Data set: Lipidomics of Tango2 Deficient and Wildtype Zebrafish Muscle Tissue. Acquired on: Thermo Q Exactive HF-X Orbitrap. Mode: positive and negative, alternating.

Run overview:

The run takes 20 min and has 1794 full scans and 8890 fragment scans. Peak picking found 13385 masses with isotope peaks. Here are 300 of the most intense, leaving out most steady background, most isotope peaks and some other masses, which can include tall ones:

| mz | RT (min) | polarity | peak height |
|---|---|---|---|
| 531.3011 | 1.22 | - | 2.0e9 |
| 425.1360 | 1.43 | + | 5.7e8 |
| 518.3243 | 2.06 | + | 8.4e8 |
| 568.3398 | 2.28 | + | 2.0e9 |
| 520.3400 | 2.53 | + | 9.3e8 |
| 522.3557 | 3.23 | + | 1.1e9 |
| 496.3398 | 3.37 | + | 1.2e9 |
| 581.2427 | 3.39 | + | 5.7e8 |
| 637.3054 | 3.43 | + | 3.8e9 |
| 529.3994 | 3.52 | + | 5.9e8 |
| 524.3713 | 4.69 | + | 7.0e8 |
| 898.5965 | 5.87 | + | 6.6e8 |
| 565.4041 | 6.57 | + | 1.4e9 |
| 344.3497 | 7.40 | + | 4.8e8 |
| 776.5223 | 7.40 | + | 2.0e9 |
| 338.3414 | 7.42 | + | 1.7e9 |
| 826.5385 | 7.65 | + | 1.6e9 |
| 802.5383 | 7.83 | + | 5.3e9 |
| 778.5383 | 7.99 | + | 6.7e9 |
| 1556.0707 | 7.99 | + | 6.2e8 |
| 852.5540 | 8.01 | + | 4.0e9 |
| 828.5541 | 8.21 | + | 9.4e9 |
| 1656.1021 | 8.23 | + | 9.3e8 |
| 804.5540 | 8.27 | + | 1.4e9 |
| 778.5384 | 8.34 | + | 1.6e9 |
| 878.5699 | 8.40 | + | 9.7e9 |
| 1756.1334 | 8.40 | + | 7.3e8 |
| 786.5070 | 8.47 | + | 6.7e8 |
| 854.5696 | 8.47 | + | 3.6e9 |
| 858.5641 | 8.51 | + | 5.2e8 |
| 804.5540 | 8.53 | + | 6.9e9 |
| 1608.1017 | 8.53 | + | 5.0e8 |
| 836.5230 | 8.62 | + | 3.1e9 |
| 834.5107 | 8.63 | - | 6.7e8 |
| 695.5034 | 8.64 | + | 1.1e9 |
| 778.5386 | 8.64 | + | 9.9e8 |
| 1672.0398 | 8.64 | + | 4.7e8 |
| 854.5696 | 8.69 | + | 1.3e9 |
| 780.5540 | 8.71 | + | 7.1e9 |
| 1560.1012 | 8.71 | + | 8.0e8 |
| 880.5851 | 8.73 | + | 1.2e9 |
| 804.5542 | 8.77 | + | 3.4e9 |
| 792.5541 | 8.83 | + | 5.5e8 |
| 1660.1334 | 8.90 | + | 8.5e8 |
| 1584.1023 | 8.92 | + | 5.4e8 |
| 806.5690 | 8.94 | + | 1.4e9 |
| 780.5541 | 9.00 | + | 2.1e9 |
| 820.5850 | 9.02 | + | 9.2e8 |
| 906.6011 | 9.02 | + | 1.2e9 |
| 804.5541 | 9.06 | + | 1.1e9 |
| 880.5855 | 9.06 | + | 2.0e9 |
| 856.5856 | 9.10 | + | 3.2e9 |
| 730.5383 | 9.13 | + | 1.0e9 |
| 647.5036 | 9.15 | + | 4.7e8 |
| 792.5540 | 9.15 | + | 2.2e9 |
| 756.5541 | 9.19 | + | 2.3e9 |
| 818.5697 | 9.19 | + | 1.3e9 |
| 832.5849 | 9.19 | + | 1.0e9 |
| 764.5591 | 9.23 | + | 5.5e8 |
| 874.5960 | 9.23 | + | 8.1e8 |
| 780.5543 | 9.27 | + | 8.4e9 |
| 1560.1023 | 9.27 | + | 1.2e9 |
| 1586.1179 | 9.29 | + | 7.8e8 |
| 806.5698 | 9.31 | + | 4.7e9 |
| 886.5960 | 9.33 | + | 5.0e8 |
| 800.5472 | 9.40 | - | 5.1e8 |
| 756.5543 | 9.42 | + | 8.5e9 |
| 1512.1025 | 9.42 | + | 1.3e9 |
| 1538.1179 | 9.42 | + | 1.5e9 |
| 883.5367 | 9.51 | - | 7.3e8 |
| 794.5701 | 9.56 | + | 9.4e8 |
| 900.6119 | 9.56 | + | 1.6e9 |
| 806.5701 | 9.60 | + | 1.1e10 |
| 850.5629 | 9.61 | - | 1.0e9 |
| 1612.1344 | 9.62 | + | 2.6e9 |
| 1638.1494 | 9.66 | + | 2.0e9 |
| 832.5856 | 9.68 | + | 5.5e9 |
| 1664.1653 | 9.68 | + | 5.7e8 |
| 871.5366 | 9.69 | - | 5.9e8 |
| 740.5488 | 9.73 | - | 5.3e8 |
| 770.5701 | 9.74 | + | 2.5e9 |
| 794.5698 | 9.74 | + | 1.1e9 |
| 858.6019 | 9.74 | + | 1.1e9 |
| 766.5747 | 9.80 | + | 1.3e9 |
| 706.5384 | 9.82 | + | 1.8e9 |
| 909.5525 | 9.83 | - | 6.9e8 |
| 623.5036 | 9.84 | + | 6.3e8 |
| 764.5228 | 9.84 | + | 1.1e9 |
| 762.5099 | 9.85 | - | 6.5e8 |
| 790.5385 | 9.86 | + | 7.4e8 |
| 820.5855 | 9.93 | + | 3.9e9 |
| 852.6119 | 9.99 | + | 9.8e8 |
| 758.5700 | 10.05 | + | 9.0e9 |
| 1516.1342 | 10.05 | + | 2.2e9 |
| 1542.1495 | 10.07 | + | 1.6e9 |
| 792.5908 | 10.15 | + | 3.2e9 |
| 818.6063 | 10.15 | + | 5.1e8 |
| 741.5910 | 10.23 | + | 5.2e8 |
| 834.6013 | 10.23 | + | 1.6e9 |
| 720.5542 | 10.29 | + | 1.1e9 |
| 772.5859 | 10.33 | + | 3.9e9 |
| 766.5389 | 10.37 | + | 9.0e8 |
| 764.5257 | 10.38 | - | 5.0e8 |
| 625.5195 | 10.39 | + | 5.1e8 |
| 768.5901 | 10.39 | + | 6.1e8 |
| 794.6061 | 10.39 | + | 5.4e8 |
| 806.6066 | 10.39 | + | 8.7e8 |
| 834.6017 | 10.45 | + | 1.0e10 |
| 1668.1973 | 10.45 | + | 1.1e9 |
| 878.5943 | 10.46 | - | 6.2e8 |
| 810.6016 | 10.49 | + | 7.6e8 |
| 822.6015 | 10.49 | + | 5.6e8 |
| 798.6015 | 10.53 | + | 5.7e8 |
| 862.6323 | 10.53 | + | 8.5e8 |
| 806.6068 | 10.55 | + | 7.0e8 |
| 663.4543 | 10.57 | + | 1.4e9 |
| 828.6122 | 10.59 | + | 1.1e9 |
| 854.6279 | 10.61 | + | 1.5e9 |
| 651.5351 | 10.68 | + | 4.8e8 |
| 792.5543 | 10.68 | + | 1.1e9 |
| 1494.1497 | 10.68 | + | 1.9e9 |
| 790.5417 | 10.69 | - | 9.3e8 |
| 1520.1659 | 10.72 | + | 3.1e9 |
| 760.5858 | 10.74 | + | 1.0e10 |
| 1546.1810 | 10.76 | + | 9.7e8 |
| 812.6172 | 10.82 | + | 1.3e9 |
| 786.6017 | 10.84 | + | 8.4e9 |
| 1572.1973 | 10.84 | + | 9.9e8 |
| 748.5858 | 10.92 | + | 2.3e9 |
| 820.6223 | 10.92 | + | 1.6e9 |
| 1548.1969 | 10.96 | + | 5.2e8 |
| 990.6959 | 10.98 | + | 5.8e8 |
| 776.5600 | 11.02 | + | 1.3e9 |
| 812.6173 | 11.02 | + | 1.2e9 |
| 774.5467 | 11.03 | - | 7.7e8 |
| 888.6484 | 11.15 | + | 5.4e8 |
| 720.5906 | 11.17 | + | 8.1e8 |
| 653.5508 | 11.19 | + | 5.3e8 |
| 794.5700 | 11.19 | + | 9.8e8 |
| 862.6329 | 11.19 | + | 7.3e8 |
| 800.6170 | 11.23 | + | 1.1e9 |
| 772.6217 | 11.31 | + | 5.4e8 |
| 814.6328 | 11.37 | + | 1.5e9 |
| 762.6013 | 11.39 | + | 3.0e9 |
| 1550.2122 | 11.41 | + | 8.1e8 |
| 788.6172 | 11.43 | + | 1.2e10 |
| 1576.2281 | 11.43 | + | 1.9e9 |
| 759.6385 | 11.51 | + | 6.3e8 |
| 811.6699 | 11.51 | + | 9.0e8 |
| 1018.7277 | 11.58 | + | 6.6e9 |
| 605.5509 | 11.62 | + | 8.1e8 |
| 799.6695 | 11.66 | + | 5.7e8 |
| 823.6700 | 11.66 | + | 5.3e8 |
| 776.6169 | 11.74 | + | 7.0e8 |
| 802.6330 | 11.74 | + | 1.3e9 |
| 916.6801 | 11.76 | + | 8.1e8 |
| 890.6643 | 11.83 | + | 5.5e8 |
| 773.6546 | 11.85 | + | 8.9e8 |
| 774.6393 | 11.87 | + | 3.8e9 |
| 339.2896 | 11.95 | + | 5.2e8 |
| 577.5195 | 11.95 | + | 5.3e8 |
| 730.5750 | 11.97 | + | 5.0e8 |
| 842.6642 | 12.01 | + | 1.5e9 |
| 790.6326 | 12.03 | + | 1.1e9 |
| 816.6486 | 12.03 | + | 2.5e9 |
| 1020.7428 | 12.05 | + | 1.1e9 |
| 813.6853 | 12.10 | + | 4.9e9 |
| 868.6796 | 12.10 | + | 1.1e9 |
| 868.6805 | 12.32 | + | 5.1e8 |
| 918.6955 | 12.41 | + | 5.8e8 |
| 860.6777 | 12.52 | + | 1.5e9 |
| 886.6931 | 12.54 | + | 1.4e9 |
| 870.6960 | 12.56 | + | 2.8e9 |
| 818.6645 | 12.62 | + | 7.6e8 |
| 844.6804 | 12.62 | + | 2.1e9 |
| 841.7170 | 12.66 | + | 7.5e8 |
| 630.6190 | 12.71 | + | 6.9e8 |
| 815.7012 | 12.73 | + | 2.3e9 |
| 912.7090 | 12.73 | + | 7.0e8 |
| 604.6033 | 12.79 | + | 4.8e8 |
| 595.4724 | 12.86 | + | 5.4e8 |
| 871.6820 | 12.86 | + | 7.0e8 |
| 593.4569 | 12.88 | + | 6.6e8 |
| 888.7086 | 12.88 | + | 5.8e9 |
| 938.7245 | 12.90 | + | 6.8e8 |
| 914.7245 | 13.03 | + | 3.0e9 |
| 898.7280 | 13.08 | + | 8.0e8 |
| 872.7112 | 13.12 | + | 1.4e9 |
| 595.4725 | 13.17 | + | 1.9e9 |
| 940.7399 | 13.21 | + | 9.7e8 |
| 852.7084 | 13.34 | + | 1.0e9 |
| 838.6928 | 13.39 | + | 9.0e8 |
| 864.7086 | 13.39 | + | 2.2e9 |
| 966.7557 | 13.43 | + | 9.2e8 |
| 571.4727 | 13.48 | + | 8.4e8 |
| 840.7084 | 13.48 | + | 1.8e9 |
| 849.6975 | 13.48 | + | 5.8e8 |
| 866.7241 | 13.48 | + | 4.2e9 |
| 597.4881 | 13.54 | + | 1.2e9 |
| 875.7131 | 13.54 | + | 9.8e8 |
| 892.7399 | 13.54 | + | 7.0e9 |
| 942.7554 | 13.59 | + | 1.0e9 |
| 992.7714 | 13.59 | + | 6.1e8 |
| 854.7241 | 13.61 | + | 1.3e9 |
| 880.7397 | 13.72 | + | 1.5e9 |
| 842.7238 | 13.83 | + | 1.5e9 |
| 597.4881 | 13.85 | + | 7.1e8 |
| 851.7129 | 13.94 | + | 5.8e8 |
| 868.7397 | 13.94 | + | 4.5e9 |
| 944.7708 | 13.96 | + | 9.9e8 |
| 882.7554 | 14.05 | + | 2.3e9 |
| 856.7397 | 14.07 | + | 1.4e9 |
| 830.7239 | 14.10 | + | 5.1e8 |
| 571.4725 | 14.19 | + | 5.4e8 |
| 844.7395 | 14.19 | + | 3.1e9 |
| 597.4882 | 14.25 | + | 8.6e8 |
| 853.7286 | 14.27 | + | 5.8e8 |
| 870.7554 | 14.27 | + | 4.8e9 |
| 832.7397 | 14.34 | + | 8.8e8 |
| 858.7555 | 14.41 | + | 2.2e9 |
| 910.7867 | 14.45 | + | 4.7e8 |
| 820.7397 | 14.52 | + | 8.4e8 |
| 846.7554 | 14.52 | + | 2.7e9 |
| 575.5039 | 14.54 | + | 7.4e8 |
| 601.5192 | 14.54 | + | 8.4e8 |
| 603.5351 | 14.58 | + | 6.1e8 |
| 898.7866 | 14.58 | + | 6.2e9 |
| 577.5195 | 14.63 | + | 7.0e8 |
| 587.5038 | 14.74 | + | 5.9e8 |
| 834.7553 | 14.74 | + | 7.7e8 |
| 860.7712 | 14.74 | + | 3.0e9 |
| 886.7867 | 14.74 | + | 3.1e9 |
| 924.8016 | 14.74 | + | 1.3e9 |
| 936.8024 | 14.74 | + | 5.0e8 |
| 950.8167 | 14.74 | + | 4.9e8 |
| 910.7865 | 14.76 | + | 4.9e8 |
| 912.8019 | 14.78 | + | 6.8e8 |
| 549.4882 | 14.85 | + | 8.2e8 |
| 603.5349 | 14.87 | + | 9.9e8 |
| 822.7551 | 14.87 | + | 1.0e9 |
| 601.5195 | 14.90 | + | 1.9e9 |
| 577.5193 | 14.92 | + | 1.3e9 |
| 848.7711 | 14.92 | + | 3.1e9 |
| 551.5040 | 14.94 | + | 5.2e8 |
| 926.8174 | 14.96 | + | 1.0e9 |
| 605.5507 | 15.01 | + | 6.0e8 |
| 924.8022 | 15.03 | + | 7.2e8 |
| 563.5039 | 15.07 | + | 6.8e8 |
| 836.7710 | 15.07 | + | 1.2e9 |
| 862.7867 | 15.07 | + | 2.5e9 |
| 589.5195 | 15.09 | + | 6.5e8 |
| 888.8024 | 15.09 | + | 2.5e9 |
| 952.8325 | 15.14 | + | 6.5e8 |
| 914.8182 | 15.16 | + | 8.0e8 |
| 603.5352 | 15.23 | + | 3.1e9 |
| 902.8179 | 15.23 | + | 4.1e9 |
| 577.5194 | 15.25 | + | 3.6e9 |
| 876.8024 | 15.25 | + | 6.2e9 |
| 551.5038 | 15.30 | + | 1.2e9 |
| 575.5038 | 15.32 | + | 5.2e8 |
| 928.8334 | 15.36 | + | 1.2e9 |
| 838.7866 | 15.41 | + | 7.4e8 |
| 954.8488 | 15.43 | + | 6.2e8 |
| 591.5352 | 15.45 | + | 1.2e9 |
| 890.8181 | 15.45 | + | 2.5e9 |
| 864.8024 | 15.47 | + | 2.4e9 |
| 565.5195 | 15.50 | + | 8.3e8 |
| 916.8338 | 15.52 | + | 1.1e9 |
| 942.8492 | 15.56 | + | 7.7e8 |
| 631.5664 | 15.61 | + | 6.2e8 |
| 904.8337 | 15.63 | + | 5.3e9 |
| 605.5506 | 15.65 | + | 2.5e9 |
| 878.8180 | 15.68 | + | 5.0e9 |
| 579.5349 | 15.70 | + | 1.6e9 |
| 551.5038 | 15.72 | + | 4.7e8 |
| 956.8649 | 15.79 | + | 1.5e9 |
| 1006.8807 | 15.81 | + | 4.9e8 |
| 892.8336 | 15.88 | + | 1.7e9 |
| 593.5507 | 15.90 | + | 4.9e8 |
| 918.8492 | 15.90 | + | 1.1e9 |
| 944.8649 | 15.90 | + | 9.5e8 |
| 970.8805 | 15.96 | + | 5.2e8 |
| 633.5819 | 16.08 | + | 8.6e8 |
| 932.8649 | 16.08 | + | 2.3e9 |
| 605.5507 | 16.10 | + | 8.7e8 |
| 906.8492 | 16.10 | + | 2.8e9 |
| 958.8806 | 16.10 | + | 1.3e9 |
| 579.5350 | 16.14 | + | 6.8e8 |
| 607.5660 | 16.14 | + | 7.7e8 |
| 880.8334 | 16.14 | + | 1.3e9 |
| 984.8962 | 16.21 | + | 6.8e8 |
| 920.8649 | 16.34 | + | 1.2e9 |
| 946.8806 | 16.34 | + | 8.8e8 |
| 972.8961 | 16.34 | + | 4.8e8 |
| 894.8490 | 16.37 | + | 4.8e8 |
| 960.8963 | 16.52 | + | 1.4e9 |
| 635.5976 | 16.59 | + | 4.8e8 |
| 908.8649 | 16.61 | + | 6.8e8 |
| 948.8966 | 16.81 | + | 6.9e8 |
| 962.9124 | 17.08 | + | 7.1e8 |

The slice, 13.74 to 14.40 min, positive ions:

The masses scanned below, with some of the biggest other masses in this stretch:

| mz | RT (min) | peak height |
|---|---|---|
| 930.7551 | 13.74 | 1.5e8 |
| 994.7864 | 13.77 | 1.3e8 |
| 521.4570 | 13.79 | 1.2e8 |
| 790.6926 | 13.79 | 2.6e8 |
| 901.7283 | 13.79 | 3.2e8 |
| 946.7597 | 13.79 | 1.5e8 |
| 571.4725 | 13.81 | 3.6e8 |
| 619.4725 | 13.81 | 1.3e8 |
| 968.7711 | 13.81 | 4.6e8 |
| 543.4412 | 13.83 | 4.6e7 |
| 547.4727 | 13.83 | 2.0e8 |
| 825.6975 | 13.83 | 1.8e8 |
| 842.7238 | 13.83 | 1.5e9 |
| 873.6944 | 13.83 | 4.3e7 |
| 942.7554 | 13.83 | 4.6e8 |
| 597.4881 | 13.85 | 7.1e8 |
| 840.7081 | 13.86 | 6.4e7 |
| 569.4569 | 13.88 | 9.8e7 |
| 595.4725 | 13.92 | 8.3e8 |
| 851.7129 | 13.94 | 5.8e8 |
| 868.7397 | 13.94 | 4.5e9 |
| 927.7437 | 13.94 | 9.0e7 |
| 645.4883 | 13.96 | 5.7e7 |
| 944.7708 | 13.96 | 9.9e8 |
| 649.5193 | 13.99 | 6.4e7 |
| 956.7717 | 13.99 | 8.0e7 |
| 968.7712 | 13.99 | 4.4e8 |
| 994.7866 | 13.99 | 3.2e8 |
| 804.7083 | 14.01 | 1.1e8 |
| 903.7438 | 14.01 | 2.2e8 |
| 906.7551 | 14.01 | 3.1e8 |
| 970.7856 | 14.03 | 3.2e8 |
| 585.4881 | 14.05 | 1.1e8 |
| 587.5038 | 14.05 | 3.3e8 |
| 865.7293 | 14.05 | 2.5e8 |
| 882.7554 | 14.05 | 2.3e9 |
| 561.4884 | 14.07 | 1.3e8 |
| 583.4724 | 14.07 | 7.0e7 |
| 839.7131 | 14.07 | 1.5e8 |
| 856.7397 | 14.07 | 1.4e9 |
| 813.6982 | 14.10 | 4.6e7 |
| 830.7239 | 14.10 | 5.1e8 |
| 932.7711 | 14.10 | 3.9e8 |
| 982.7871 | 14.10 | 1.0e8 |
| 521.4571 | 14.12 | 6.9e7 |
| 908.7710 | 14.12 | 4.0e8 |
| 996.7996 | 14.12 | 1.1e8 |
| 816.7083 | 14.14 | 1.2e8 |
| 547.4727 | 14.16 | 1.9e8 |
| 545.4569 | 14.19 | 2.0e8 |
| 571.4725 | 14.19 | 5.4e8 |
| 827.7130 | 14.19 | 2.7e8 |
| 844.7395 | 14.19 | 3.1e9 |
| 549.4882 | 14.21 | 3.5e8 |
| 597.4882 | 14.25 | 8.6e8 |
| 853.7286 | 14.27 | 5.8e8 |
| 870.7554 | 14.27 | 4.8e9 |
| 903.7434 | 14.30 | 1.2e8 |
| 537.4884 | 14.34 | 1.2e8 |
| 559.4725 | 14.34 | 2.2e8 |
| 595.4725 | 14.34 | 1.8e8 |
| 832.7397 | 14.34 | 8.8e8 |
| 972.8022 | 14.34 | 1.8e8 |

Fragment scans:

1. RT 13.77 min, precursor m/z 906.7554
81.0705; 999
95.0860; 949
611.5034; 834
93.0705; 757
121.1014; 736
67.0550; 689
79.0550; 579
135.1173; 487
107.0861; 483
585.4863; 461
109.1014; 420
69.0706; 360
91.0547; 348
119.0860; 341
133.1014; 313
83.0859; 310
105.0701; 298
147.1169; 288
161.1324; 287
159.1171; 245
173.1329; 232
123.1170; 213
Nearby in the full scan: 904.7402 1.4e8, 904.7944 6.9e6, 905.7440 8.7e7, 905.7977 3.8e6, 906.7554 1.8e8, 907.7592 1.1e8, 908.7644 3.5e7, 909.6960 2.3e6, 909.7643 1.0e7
[M+NH4]+ of TG 55:8, C58H96O6 (rule-based lipid annotation).
Fragment ions: 173.1329 C13H17+; 161.1324 C12H17+; 159.1171 C12H15+; 147.1169 C11H15+; 135.1173 C10H15+; 133.1014 C10H13+; 123.1170 C9H15+; 121.1014 C9H13+; 119.0860 C9H11+; 109.1014 C8H13+; 107.0861 C8H11+; 105.0701 C8H9+; 95.0860 C7H11+; 93.0705 C7H9+; 91.0547 C7H7+; 83.0859 C6H11+; 81.0705 C6H9+; 79.0550 C6H7+; 69.0706 C5H9+; 67.0550 C5H7+

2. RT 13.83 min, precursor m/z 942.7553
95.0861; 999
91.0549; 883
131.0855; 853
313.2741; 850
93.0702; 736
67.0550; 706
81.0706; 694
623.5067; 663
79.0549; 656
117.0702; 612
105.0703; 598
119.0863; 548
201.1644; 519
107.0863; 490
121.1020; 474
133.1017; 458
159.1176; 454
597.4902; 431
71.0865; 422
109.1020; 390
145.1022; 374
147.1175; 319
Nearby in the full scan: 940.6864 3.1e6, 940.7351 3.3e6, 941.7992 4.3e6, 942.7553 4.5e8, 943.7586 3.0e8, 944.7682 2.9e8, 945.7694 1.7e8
Composition C61H100NO6+; not identified further.
Fragment ions: 623.5067 C41H67O4+; 597.4902 C39H65O4+; 313.2741 C19H37O3+; 201.1644 C15H21+; 159.1176 C12H15+; 147.1175 C11H15+; 145.1022 C11H13+; 133.1017 C10H13+; 131.0855 C10H11+; 121.1020 C9H13+; 119.0863 C9H11+; 117.0702 C9H9+; 109.1020 C8H13+; 107.0863 C8H11+; 105.0703 C8H9+; 95.0861 C7H11+; 93.0702 C7H9+; 91.0549 C7H7+; 81.0706 C6H9+; 79.0549 C6H7+; 71.0865 C5H11+; 67.0550 C5H7+

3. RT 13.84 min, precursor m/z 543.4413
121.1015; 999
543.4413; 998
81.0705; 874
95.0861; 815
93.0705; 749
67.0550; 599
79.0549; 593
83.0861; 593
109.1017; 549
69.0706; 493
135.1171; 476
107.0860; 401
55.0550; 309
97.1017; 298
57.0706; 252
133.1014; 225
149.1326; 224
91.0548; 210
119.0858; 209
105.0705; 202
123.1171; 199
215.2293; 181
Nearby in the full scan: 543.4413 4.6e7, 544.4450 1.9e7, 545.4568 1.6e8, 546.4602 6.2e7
Composition C35H59O4+; not identified further.
Fragment ions: 543.4413 C35H59O4+ (precursor); 149.1326 C11H17+; 135.1171 C10H15+; 133.1014 C10H13+; 123.1171 C9H15+; 121.1015 C9H13+; 119.0858 C9H11+; 109.1017 C8H13+; 107.0860 C8H11+; 105.0705 C8H9+; 97.1017 C7H13+; 95.0861 C7H11+; 93.0705 C7H9+; 91.0548 C7H7+; 83.0861 C6H11+; 81.0705 C6H9+; 79.0549 C6H7+; 69.0706 C5H9+; 67.0550 C5H7+; 57.0706 C4H9+; 55.0550 C4H7+

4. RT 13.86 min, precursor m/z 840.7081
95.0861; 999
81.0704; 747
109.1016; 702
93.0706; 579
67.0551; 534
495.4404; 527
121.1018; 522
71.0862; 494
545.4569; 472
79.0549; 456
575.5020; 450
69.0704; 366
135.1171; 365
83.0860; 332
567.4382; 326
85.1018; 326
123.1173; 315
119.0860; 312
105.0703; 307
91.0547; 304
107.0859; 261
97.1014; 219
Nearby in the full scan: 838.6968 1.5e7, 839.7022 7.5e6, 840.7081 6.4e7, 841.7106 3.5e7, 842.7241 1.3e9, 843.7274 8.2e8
C53H94NO6+; most likely C53H90O6 as [M+NH4]+. No structure assigned.
Fragment ions: 545.4569 C35H61O4+; 135.1171 C10H15+; 123.1173 C9H15+; 121.1018 C9H13+; 119.0860 C9H11+; 109.1016 C8H13+; 107.0859 C8H11+; 105.0703 C8H9+; 97.1014 C7H13+; 95.0861 C7H11+; 93.0706 C7H9+; 91.0547 C7H7+; 85.1018 C6H13+; 83.0860 C6H11+; 81.0704 C6H9+; 79.0549 C6H7+; 71.0862 C5H11+; 69.0704 C5H9+; 67.0551 C5H7+

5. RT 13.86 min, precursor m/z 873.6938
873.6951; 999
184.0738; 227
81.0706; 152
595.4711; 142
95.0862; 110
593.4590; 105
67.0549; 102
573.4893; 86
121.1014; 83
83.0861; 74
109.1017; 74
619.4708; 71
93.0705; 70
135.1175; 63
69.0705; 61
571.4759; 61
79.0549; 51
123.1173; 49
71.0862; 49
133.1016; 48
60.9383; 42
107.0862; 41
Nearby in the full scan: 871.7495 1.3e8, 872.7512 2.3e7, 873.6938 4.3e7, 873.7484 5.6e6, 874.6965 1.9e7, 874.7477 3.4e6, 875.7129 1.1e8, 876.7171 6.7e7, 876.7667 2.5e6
Fragments with one fitting formula: 135.1175 C10H15+, 133.1016 C10H13+, 123.1173 C9H15+, 121.1014 C9H13+, 109.1017 C8H13+, 107.0862 C8H11+, 95.0862 C7H11+, 93.0705 C7H9+, 83.0861 C6H11+, 81.0706 C6H9+, 79.0549 C6H7+, 71.0862 C5H11+, 69.0705 C5H9+, 67.0549 C5H7+. Formula: undetermined. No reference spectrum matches.

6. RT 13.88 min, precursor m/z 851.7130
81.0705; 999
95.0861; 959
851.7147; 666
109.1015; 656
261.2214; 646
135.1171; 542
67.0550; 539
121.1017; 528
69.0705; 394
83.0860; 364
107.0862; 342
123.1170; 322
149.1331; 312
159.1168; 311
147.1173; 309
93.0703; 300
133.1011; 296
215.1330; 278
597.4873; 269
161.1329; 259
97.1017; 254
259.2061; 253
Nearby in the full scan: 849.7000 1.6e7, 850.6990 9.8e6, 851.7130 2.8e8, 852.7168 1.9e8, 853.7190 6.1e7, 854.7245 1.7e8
Ion formula probably C55H95O6+.
Fragment ions: 851.7147 C55H95O6+ (precursor); 261.2214 C18H29O+; 259.2061 C18H27O+; 161.1329 C12H17+; 159.1168 C12H15+; 149.1331 C11H17+; 147.1173 C11H15+; 135.1171 C10H15+; 133.1011 C10H13+; 123.1170 C9H15+; 121.1017 C9H13+; 109.1015 C8H13+; 107.0862 C8H11+; 97.1017 C7H13+; 95.0861 C7H11+; 93.0703 C7H9+; 83.0860 C6H11+; 81.0705 C6H9+; 69.0705 C5H9+; 67.0550 C5H7+

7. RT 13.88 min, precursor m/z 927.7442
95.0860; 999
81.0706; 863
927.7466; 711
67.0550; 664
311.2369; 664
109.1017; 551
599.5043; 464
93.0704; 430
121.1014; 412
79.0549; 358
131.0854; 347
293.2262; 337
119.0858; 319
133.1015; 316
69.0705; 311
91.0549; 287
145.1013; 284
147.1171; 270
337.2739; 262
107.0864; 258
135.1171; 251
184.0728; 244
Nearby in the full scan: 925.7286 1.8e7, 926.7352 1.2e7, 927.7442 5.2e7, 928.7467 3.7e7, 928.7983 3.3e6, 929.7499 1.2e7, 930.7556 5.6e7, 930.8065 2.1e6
Ion formula probably C61H99O6+.
Fragment ions: 927.7466 C61H99O6+ (precursor); 599.5043 C39H67O4+; 337.2739 C21H37O3+; 147.1171 C11H15+; 145.1013 C11H13+; 135.1171 C10H15+; 133.1015 C10H13+; 131.0854 C10H11+; 121.1014 C9H13+; 119.0858 C9H11+; 109.1017 C8H13+; 107.0864 C8H11+; 95.0860 C7H11+; 93.0704 C7H9+; 91.0549 C7H7+; 81.0706 C6H9+; 79.0549 C6H7+; 69.0705 C5H9+; 67.0550 C5H7+

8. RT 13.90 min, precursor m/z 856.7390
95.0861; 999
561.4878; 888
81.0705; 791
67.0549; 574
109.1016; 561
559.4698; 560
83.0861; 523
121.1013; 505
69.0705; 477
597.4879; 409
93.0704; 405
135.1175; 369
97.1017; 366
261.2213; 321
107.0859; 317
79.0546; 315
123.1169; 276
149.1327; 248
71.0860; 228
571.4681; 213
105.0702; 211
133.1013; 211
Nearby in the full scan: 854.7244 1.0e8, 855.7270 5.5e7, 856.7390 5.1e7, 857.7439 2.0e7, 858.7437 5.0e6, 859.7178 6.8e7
Ion formula probably C54H98NO6+.
Fragment ions: 597.4879 C39H65O4+; 149.1327 C11H17+; 135.1175 C10H15+; 133.1013 C10H13+; 123.1169 C9H15+; 121.1013 C9H13+; 109.1016 C8H13+; 107.0859 C8H11+; 105.0702 C8H9+; 97.1017 C7H13+; 95.0861 C7H11+; 93.0704 C7H9+; 83.0861 C6H11+; 81.0705 C6H9+; 79.0546 C6H7+; 71.0860 C5H11+; 69.0705 C5H9+; 67.0549 C5H7+

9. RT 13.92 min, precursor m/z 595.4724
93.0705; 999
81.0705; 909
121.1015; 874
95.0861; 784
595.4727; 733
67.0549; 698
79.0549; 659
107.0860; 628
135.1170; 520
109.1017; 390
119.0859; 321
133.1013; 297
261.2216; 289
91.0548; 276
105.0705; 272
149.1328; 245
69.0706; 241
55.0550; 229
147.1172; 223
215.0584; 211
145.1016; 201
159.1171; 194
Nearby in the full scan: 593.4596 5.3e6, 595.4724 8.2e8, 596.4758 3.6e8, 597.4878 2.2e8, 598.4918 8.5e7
Composition C39H63O4+; not identified further.
Fragment ions: 595.4727 C39H63O4+ (precursor); 261.2216 C18H29O+; 159.1171 C12H15+; 149.1328 C11H17+; 147.1172 C11H15+; 145.1016 C11H13+; 135.1170 C10H15+; 133.1013 C10H13+; 121.1015 C9H13+; 119.0859 C9H11+; 109.1017 C8H13+; 107.0860 C8H11+; 105.0705 C8H9+; 95.0861 C7H11+; 93.0705 C7H9+; 91.0548 C7H7+; 81.0705 C6H9+; 79.0549 C6H7+; 69.0706 C5H9+; 67.0549 C5H7+; 55.0550 C4H7+

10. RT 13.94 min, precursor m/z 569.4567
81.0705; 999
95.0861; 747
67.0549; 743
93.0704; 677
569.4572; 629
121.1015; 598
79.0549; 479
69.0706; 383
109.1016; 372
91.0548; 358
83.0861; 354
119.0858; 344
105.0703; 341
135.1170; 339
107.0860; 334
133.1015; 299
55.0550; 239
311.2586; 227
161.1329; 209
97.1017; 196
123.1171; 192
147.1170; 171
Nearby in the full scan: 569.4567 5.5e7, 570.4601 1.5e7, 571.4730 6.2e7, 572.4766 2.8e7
Ion formula probably C37H61O4+.
Fragment ions: 569.4572 C37H61O4+ (precursor); 311.2586 C19H35O3+; 161.1329 C12H17+; 147.1170 C11H15+; 135.1170 C10H15+; 133.1015 C10H13+; 123.1171 C9H15+; 121.1015 C9H13+; 119.0858 C9H11+; 109.1016 C8H13+; 107.0860 C8H11+; 105.0703 C8H9+; 97.1017 C7H13+; 95.0861 C7H11+; 93.0704 C7H9+; 91.0548 C7H7+; 83.0861 C6H11+; 81.0705 C6H9+; 79.0549 C6H7+; 69.0706 C5H9+; 67.0549 C5H7+; 55.0550 C4H7+

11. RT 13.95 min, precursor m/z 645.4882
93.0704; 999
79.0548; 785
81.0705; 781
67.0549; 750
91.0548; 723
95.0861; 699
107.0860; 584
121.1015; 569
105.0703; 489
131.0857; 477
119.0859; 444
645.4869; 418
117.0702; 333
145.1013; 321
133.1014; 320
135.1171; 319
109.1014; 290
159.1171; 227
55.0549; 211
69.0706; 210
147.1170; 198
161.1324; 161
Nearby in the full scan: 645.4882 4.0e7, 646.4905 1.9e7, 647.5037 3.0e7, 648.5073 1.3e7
Ion formula probably C41H66NaO4+. This ion alone may not settle the call.
Fragment ions: 645.4869 C41H66NaO4+ (precursor); 161.1324 C12H17+; 159.1171 C12H15+; 147.1170 C11H15+; 145.1013 C11H13+; 135.1171 C10H15+; 133.1014 C10H13+; 131.0857 C10H11+; 121.1015 C9H13+; 119.0859 C9H11+; 117.0702 C9H9+; 109.1014 C8H13+; 107.0860 C8H11+; 105.0703 C8H9+; 95.0861 C7H11+; 93.0704 C7H9+; 91.0548 C7H7+; 81.0705 C6H9+; 79.0548 C6H7+; 69.0706 C5H9+; 67.0549 C5H7+; 55.0549 C4H7+

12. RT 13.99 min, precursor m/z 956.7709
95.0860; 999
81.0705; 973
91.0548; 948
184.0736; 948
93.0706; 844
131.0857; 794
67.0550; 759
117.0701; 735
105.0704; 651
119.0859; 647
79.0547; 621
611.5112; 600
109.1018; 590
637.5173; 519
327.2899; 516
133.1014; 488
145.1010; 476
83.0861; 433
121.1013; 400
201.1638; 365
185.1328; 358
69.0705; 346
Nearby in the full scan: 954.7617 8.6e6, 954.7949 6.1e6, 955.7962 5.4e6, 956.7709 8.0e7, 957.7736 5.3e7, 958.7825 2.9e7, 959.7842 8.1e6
Fragments with one fitting formula: 133.1014 C10H13+, 131.0857 C10H11+, 121.1013 C9H13+, 119.0859 C9H11+, 117.0701 C9H9+, 109.1018 C8H13+, 105.0704 C8H9+, 95.0860 C7H11+, 93.0706 C7H9+, 91.0548 C7H7+, 83.0861 C6H11+, 81.0705 C6H9+, 79.0547 C6H7+, 69.0705 C5H9+, 67.0550 C5H7+. Formula: undetermined. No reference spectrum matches.

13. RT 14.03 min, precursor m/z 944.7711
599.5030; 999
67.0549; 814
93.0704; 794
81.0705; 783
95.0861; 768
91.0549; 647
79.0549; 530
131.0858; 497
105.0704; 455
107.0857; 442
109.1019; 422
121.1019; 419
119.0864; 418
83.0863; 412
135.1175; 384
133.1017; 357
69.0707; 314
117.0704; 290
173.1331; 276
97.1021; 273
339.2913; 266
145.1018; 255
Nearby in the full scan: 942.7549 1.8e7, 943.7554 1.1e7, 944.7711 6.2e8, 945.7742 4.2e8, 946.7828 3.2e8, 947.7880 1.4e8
Level 3: TG 58:10 | C61H98O6 | [M+NH4]+.
Fragment ions: 339.2913 C21H39O3+; 173.1331 C13H17+; 145.1018 C11H13+; 135.1175 C10H15+; 133.1017 C10H13+; 131.0858 C10H11+; 121.1019 C9H13+; 119.0864 C9H11+; 117.0704 C9H9+; 109.1019 C8H13+; 107.0857 C8H11+; 105.0704 C8H9+; 97.1021 C7H13+; 95.0861 C7H11+; 93.0704 C7H9+; 91.0549 C7H7+; 83.0863 C6H11+; 81.0705 C6H9+; 79.0549 C6H7+; 69.0707 C5H9+; 67.0549 C5H7+

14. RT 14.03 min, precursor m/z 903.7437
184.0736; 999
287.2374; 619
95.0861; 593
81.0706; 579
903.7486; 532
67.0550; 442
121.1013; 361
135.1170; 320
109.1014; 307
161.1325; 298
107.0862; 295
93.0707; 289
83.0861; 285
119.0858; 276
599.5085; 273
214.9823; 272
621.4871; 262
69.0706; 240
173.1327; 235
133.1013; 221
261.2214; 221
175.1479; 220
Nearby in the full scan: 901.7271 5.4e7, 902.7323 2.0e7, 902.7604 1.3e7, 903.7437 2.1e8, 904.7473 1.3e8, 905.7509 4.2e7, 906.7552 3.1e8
Fragments with one fitting formula: 173.1327 C13H17+, 135.1170 C10H15+, 133.1013 C10H13+, 121.1013 C9H13+, 119.0858 C9H11+, 109.1014 C8H13+, 107.0862 C8H11+, 95.0861 C7H11+, 93.0707 C7H9+, 83.0861 C6H11+, 81.0706 C6H9+, 69.0706 C5H9+, 67.0550 C5H7+. Formula: undetermined. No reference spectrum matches.

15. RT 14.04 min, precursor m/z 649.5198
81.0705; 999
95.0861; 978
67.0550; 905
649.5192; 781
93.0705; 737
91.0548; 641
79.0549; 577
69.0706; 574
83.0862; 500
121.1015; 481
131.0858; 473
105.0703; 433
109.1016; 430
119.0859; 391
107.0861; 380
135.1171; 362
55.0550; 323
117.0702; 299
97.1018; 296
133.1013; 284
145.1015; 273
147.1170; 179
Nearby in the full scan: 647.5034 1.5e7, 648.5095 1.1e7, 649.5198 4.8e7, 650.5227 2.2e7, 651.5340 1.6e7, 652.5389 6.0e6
C43H69O4+; most likely C43H70O5 as [M+H-H2O]+. No structure assigned.
Fragment ions: 649.5192 C43H69O4+ (precursor); 147.1170 C11H15+; 145.1015 C11H13+; 135.1171 C10H15+; 133.1013 C10H13+; 131.0858 C10H11+; 121.1015 C9H13+; 119.0859 C9H11+; 117.0702 C9H9+; 109.1016 C8H13+; 107.0861 C8H11+; 105.0703 C8H9+; 97.1018 C7H13+; 95.0861 C7H11+; 93.0705 C7H9+; 91.0548 C7H7+; 83.0862 C6H11+; 81.0705 C6H9+; 79.0549 C6H7+; 69.0706 C5H9+; 67.0550 C5H7+; 55.0550 C4H7+

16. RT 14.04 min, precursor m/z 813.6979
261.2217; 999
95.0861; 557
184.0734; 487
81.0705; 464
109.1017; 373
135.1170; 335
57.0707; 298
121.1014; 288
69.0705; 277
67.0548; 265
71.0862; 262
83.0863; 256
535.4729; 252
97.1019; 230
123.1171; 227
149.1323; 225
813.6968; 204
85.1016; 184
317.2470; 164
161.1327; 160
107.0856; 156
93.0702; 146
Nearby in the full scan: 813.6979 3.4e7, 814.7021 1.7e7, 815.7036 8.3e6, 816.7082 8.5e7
Fragments with one fitting formula: 161.1327 C12H17+, 135.1170 C10H15+, 123.1171 C9H15+, 121.1014 C9H13+, 109.1017 C8H13+, 107.0856 C8H11+, 97.1019 C7H13+, 95.0861 C7H11+, 93.0702 C7H9+, 85.1016 C6H13+, 83.0863 C6H11+, 81.0705 C6H9+, 71.0862 C5H11+, 69.0705 C5H9+, 67.0548 C5H7+, 57.0707 C4H9+. Formula: undetermined. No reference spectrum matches.

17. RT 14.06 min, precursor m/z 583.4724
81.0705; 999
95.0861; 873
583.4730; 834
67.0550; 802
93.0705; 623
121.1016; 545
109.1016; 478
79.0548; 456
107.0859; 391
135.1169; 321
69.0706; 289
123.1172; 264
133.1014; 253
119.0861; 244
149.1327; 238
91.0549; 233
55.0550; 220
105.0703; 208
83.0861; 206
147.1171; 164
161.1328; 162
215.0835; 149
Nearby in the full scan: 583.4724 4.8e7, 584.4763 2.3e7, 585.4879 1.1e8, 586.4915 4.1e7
Ion formula probably C38H63O4+.
Fragment ions: 583.4730 C38H63O4+ (precursor); 161.1328 C12H17+; 149.1327 C11H17+; 147.1171 C11H15+; 135.1169 C10H15+; 133.1014 C10H13+; 123.1172 C9H15+; 121.1016 C9H13+; 119.0861 C9H11+; 109.1016 C8H13+; 107.0859 C8H11+; 105.0703 C8H9+; 95.0861 C7H11+; 93.0705 C7H9+; 91.0549 C7H7+; 83.0861 C6H11+; 81.0705 C6H9+; 79.0548 C6H7+; 69.0706 C5H9+; 67.0550 C5H7+; 55.0550 C4H7+

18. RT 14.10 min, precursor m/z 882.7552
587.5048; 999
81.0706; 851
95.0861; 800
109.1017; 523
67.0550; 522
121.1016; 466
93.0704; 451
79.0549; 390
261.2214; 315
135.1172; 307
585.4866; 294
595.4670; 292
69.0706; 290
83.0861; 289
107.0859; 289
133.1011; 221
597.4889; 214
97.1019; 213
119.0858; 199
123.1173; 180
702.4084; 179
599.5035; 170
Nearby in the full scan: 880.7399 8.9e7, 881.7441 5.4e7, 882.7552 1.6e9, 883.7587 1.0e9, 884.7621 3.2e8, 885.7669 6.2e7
triacylglycerol; TG 53:6; C56H96O6; [M+NH4]+.
Fragment ions: 597.4889 C39H65O4+; 587.5048 C38H67O4+; 261.2214 C18H29O+; 135.1172 C10H15+; 133.1011 C10H13+; 123.1173 C9H15+; 121.1016 C9H13+; 119.0858 C9H11+; 109.1017 C8H13+; 107.0859 C8H11+; 97.1019 C7H13+; 95.0861 C7H11+; 93.0704 C7H9+; 83.0861 C6H11+; 81.0706 C6H9+; 79.0549 C6H7+; 69.0706 C5H9+; 67.0550 C5H7+

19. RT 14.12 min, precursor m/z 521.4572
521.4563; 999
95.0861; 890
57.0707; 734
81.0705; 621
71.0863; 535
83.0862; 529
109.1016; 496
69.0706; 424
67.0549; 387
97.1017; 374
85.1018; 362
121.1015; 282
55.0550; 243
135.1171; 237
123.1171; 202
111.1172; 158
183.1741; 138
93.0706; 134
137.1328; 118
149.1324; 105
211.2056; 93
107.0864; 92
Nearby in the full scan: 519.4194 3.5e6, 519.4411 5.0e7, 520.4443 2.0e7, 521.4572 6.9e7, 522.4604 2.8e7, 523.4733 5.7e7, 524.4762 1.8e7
Composition C33H61O4+; not identified further.
Fragment ions: 521.4563 C33H61O4+ (precursor); 211.2056 C14H27O+; 149.1324 C11H17+; 137.1328 C10H17+; 135.1171 C10H15+; 123.1171 C9H15+; 121.1015 C9H13+; 111.1172 C8H15+; 109.1016 C8H13+; 107.0864 C8H11+; 97.1017 C7H13+; 95.0861 C7H11+; 93.0706 C7H9+; 85.1018 C6H13+; 83.0862 C6H11+; 81.0705 C6H9+; 71.0863 C5H11+; 69.0706 C5H9+; 67.0549 C5H7+; 57.0707 C4H9+; 55.0550 C4H7+

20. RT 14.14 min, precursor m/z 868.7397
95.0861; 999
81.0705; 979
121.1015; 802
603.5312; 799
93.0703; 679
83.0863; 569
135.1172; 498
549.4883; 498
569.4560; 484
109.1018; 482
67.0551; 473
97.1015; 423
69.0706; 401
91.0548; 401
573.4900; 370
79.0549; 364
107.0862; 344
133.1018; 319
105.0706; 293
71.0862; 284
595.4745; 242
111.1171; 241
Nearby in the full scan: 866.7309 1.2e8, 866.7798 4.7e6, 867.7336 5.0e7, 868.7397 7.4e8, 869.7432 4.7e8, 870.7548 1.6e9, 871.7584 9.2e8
Lipid: TG 52:6 (C55H94O6, [M+NH4]+).
Fragment ions: 595.4745 C39H63O4+; 573.4900 C37H65O4+; 549.4883 C35H65O4+; 135.1172 C10H15+; 133.1018 C10H13+; 121.1015 C9H13+; 111.1171 C8H15+; 109.1018 C8H13+; 107.0862 C8H11+; 105.0706 C8H9+; 97.1015 C7H13+; 95.0861 C7H11+; 93.0703 C7H9+; 91.0548 C7H7+; 83.0863 C6H11+; 81.0705 C6H9+; 79.0549 C6H7+; 71.0862 C5H11+; 69.0706 C5H9+; 67.0551 C5H7+

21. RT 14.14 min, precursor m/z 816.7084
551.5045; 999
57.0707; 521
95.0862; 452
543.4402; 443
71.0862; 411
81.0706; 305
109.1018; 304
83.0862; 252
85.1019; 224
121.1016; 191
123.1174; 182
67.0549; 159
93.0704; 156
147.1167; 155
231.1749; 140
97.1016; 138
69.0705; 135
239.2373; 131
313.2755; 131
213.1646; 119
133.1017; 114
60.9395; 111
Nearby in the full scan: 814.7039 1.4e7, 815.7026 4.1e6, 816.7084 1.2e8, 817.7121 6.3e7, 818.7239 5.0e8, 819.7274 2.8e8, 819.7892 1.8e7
Lipid: TG 48:4 (C51H90O6, [M+NH4]+).
Fragment ions: 551.5045 C35H67O4+; 313.2755 C19H37O3+; 239.2373 C16H31O+; 231.1749 C16H23O+; 213.1646 C16H21+; 147.1167 C11H15+; 133.1017 C10H13+; 123.1174 C9H15+; 121.1016 C9H13+; 109.1018 C8H13+; 97.1016 C7H13+; 95.0862 C7H11+; 93.0704 C7H9+; 85.1019 C6H13+; 83.0862 C6H11+; 81.0706 C6H9+; 71.0862 C5H11+; 69.0705 C5H9+; 67.0549 C5H7+; 57.0707 C4H9+

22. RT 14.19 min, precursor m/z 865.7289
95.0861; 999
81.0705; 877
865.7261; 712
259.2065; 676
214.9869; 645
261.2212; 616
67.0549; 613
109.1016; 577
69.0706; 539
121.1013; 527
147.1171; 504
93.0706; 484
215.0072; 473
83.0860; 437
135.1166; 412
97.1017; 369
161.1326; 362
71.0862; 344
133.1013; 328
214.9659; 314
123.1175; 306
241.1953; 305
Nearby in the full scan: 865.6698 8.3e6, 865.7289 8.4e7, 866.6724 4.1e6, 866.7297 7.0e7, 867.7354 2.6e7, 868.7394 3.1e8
Comes out with scan 18, and the two masses fit one molecule, C56H96O6, as [M+NH4]+ there and [M+H]+ here. From this scan alone: Fragments with one fitting formula: 161.1326 C12H17+, 147.1171 C11H15+, 133.1013 C10H13+, 123.1175 C9H15+, 121.1013 C9H13+, 109.1016 C8H13+, 97.1017 C7H13+, 95.0861 C7H11+, 93.0706 C7H9+, 83.0860 C6H11+, 81.0705 C6H9+, 71.0862 C5H11+, 69.0706 C5H9+, 67.0549 C5H7+. Formula: undetermined. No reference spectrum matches.

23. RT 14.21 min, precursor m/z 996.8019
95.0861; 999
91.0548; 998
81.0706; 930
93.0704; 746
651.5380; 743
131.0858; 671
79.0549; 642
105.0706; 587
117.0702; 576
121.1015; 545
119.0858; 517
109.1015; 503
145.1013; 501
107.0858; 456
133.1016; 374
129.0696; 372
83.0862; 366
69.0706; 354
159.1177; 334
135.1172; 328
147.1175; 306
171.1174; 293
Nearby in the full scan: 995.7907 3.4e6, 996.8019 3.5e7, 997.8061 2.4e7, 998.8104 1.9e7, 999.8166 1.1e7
Ion formula probably C65H106NO6+.
Fragment ions: 651.5380 C43H71O4+; 171.1174 C13H15+; 159.1177 C12H15+; 147.1175 C11H15+; 145.1013 C11H13+; 135.1172 C10H15+; 133.1016 C10H13+; 131.0858 C10H11+; 129.0696 C10H9+; 121.1015 C9H13+; 119.0858 C9H11+; 117.0702 C9H9+; 109.1015 C8H13+; 107.0858 C8H11+; 105.0706 C8H9+; 95.0861 C7H11+; 93.0704 C7H9+; 91.0548 C7H7+; 83.0862 C6H11+; 81.0706 C6H9+; 79.0549 C6H7+; 69.0706 C5H9+

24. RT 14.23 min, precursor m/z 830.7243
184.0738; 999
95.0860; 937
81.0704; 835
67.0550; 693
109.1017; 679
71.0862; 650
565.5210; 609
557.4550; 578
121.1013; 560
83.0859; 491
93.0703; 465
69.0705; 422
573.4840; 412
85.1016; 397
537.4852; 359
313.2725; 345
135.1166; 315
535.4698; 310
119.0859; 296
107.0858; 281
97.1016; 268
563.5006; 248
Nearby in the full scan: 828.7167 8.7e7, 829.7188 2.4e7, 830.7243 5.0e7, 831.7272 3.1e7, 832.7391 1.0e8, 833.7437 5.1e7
Level 3: TG 49:4 | C52H92O6 | [M+NH4]+.
Fragment ions: 565.5210 C36H69O4+; 135.1166 C10H15+; 121.1013 C9H13+; 119.0859 C9H11+; 109.1017 C8H13+; 107.0858 C8H11+; 97.1016 C7H13+; 95.0860 C7H11+; 93.0703 C7H9+; 85.1016 C6H13+; 83.0859 C6H11+; 81.0704 C6H9+; 71.0862 C5H11+; 69.0705 C5H9+; 67.0550 C5H7+

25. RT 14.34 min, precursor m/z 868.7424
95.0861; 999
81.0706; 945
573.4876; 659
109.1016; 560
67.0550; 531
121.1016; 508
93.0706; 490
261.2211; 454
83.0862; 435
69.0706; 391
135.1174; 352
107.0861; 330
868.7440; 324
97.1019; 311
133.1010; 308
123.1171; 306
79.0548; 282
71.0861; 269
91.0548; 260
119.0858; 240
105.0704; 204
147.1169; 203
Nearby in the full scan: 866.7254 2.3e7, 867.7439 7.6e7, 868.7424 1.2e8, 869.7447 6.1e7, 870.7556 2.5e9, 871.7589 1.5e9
C55H98NO6+; most likely C55H94O6 as [M+NH4]+. No structure assigned.
Fragment ions: 868.7440 C55H98NO6+ (precursor); 147.1169 C11H15+; 135.1174 C10H15+; 133.1010 C10H13+; 123.1171 C9H15+; 121.1016 C9H13+; 119.0858 C9H11+; 109.1016 C8H13+; 107.0861 C8H11+; 105.0704 C8H9+; 97.1019 C7H13+; 95.0861 C7H11+; 93.0706 C7H9+; 91.0548 C7H7+; 83.0862 C6H11+; 81.0706 C6H9+; 79.0548 C6H7+; 71.0861 C5H11+; 69.0706 C5H9+; 67.0550 C5H7+

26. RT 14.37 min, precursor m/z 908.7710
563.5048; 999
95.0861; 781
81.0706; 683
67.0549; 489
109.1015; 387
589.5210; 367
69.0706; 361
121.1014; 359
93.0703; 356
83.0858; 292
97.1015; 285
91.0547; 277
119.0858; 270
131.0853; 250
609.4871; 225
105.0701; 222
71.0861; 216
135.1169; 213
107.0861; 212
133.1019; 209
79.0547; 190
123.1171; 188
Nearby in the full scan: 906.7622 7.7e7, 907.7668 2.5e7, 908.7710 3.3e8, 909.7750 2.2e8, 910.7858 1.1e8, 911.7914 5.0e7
Level 3: TG 55:7 | C58H98O6 | [M+NH4]+.
Fragment ions: 589.5210 C38H69O4+; 563.5048 C36H67O4+; 135.1169 C10H15+; 133.1019 C10H13+; 131.0853 C10H11+; 123.1171 C9H15+; 121.1014 C9H13+; 119.0858 C9H11+; 109.1015 C8H13+; 107.0861 C8H11+; 105.0701 C8H9+; 97.1015 C7H13+; 95.0861 C7H11+; 93.0703 C7H9+; 91.0547 C7H7+; 83.0858 C6H11+; 81.0706 C6H9+; 79.0547 C6H7+; 71.0861 C5H11+; 69.0706 C5H9+; 67.0549 C5H7+

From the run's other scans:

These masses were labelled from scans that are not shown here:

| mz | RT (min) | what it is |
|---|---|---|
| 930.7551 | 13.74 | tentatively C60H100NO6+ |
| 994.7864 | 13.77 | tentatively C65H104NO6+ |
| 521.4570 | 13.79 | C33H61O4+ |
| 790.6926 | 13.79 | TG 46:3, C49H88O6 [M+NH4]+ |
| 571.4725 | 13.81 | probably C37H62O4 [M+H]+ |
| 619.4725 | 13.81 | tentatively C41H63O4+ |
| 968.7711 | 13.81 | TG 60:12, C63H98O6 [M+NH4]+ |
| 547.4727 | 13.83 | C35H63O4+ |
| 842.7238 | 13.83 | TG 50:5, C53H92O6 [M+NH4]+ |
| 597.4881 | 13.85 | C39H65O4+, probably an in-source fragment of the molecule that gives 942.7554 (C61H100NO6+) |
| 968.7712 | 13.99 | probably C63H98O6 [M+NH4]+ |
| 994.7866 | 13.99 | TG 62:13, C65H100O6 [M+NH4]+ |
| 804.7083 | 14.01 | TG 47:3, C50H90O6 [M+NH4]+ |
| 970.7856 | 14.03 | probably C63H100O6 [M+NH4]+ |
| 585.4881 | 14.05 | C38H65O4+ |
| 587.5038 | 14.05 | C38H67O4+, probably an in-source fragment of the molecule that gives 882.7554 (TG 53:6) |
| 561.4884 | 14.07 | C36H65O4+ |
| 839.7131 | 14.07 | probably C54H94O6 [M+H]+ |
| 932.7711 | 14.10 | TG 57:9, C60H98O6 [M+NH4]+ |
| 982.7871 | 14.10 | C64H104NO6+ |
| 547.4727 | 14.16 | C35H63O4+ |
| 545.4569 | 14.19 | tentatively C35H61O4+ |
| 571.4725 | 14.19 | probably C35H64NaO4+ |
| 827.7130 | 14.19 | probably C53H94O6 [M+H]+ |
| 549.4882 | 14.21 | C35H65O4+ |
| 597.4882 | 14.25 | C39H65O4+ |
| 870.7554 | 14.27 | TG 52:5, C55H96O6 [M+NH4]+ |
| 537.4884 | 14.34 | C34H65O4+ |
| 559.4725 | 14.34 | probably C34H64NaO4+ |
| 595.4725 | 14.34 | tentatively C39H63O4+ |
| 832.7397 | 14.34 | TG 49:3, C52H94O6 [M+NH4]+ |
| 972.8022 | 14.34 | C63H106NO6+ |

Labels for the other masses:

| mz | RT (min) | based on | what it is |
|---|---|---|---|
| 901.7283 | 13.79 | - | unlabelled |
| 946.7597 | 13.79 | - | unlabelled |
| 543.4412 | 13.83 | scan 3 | C35H59O4+ |
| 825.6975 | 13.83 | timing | probably [M+H]+ of the molecule that gives 842.7238 (TG 50:5) |
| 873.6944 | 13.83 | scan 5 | unlabelled |
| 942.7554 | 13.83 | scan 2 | C61H100NO6+ |
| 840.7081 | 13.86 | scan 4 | probably C53H90O6 [M+NH4]+ |
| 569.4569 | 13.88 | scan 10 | tentatively C37H61O4+ |
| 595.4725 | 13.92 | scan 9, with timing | C39H63O4+, probably an in-source fragment of the molecule that gives 868.7397 (TG 52:6) |
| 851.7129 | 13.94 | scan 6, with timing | probably [M+H]+ of the molecule that gives 868.7397 (TG 52:6) |
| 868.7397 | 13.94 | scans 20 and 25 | TG 52:6, C55H94O6 [M+NH4]+ |
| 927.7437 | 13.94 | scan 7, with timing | probably [M+H]+ of the molecule that gives 944.7708 (TG 58:10) |
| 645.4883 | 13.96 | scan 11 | tentatively C41H66NaO4+ |
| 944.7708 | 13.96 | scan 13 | TG 58:10, C61H98O6 [M+NH4]+ |
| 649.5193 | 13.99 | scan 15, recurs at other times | probably C43H70O5 [M+H-H2O]+ (perhaps background, or a peak's tail) |
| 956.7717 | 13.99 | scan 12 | unlabelled |
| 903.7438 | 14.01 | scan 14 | unlabelled |
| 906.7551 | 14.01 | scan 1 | TG 55:8, C58H96O6 [M+NH4]+ |
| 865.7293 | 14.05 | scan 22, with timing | probably [M+H]+ of the molecule that gives 882.7554 (TG 53:6) |
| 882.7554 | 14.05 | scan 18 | TG 53:6, C56H96O6 [M+NH4]+ |
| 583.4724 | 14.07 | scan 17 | tentatively C38H63O4+ |
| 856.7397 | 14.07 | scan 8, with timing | probably [M+NH4]+ of the molecule that gives 839.7131 (C54H94O6) |
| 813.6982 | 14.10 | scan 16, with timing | probably [M+H]+ of the molecule that gives 830.7239 (TG 49:4) |
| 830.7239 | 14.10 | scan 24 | TG 49:4, C52H92O6 [M+NH4]+ |
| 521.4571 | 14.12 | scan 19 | C33H61O4+ |
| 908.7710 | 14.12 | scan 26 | TG 55:7, C58H98O6 [M+NH4]+ |
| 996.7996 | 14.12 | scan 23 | tentatively C65H106NO6+ |
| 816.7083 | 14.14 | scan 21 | TG 48:4, C51H90O6 [M+NH4]+ |
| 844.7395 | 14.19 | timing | probably [M+NH4]+ of the molecule that gives 827.7130 (C53H94O6) |
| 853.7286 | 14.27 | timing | probably [M+H]+ of the molecule that gives 870.7554 (TG 52:5) |
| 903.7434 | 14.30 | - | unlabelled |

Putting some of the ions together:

- At 13.83 min, 2 masses probably come from one molecule, TG 50:5 (C53H92O6): 842.7238 [M+NH4]+ and 825.6975 [M+H]+.
- At 13.94 min, 3 masses probably come from one molecule, TG 52:6 (C55H94O6): 868.7397 [M+NH4]+, 851.7129 [M+H]+ and 595.4725 fragment.
- At 13.96 min, 2 masses probably come from one molecule, TG 58:10 (C61H98O6): 944.7708 [M+NH4]+ and 927.7437 [M+H]+.
- At 14.05 min, 3 masses probably come from one molecule, TG 53:6 (C56H96O6): 882.7554 [M+NH4]+, 865.7293 [M+H]+ and 587.5038 fragment.
- At 14.07 min, 2 masses probably come from one molecule, C54H94O6: 839.7131 [M+H]+ and 856.7397 [M+NH4]+.
- At 14.10 min, 2 masses probably come from one molecule, TG 49:4 (C52H92O6): 830.7239 [M+NH4]+ and 813.6982 [M+H]+.
- At 14.19 min, 2 masses probably come from one molecule, C53H94O6: 827.7130 [M+H]+ and 844.7395 [M+NH4]+.
- At 14.27 min, 2 masses probably come from one molecule, TG 52:5 (C55H96O6): 870.7554 [M+NH4]+ and 853.7286 [M+H]+.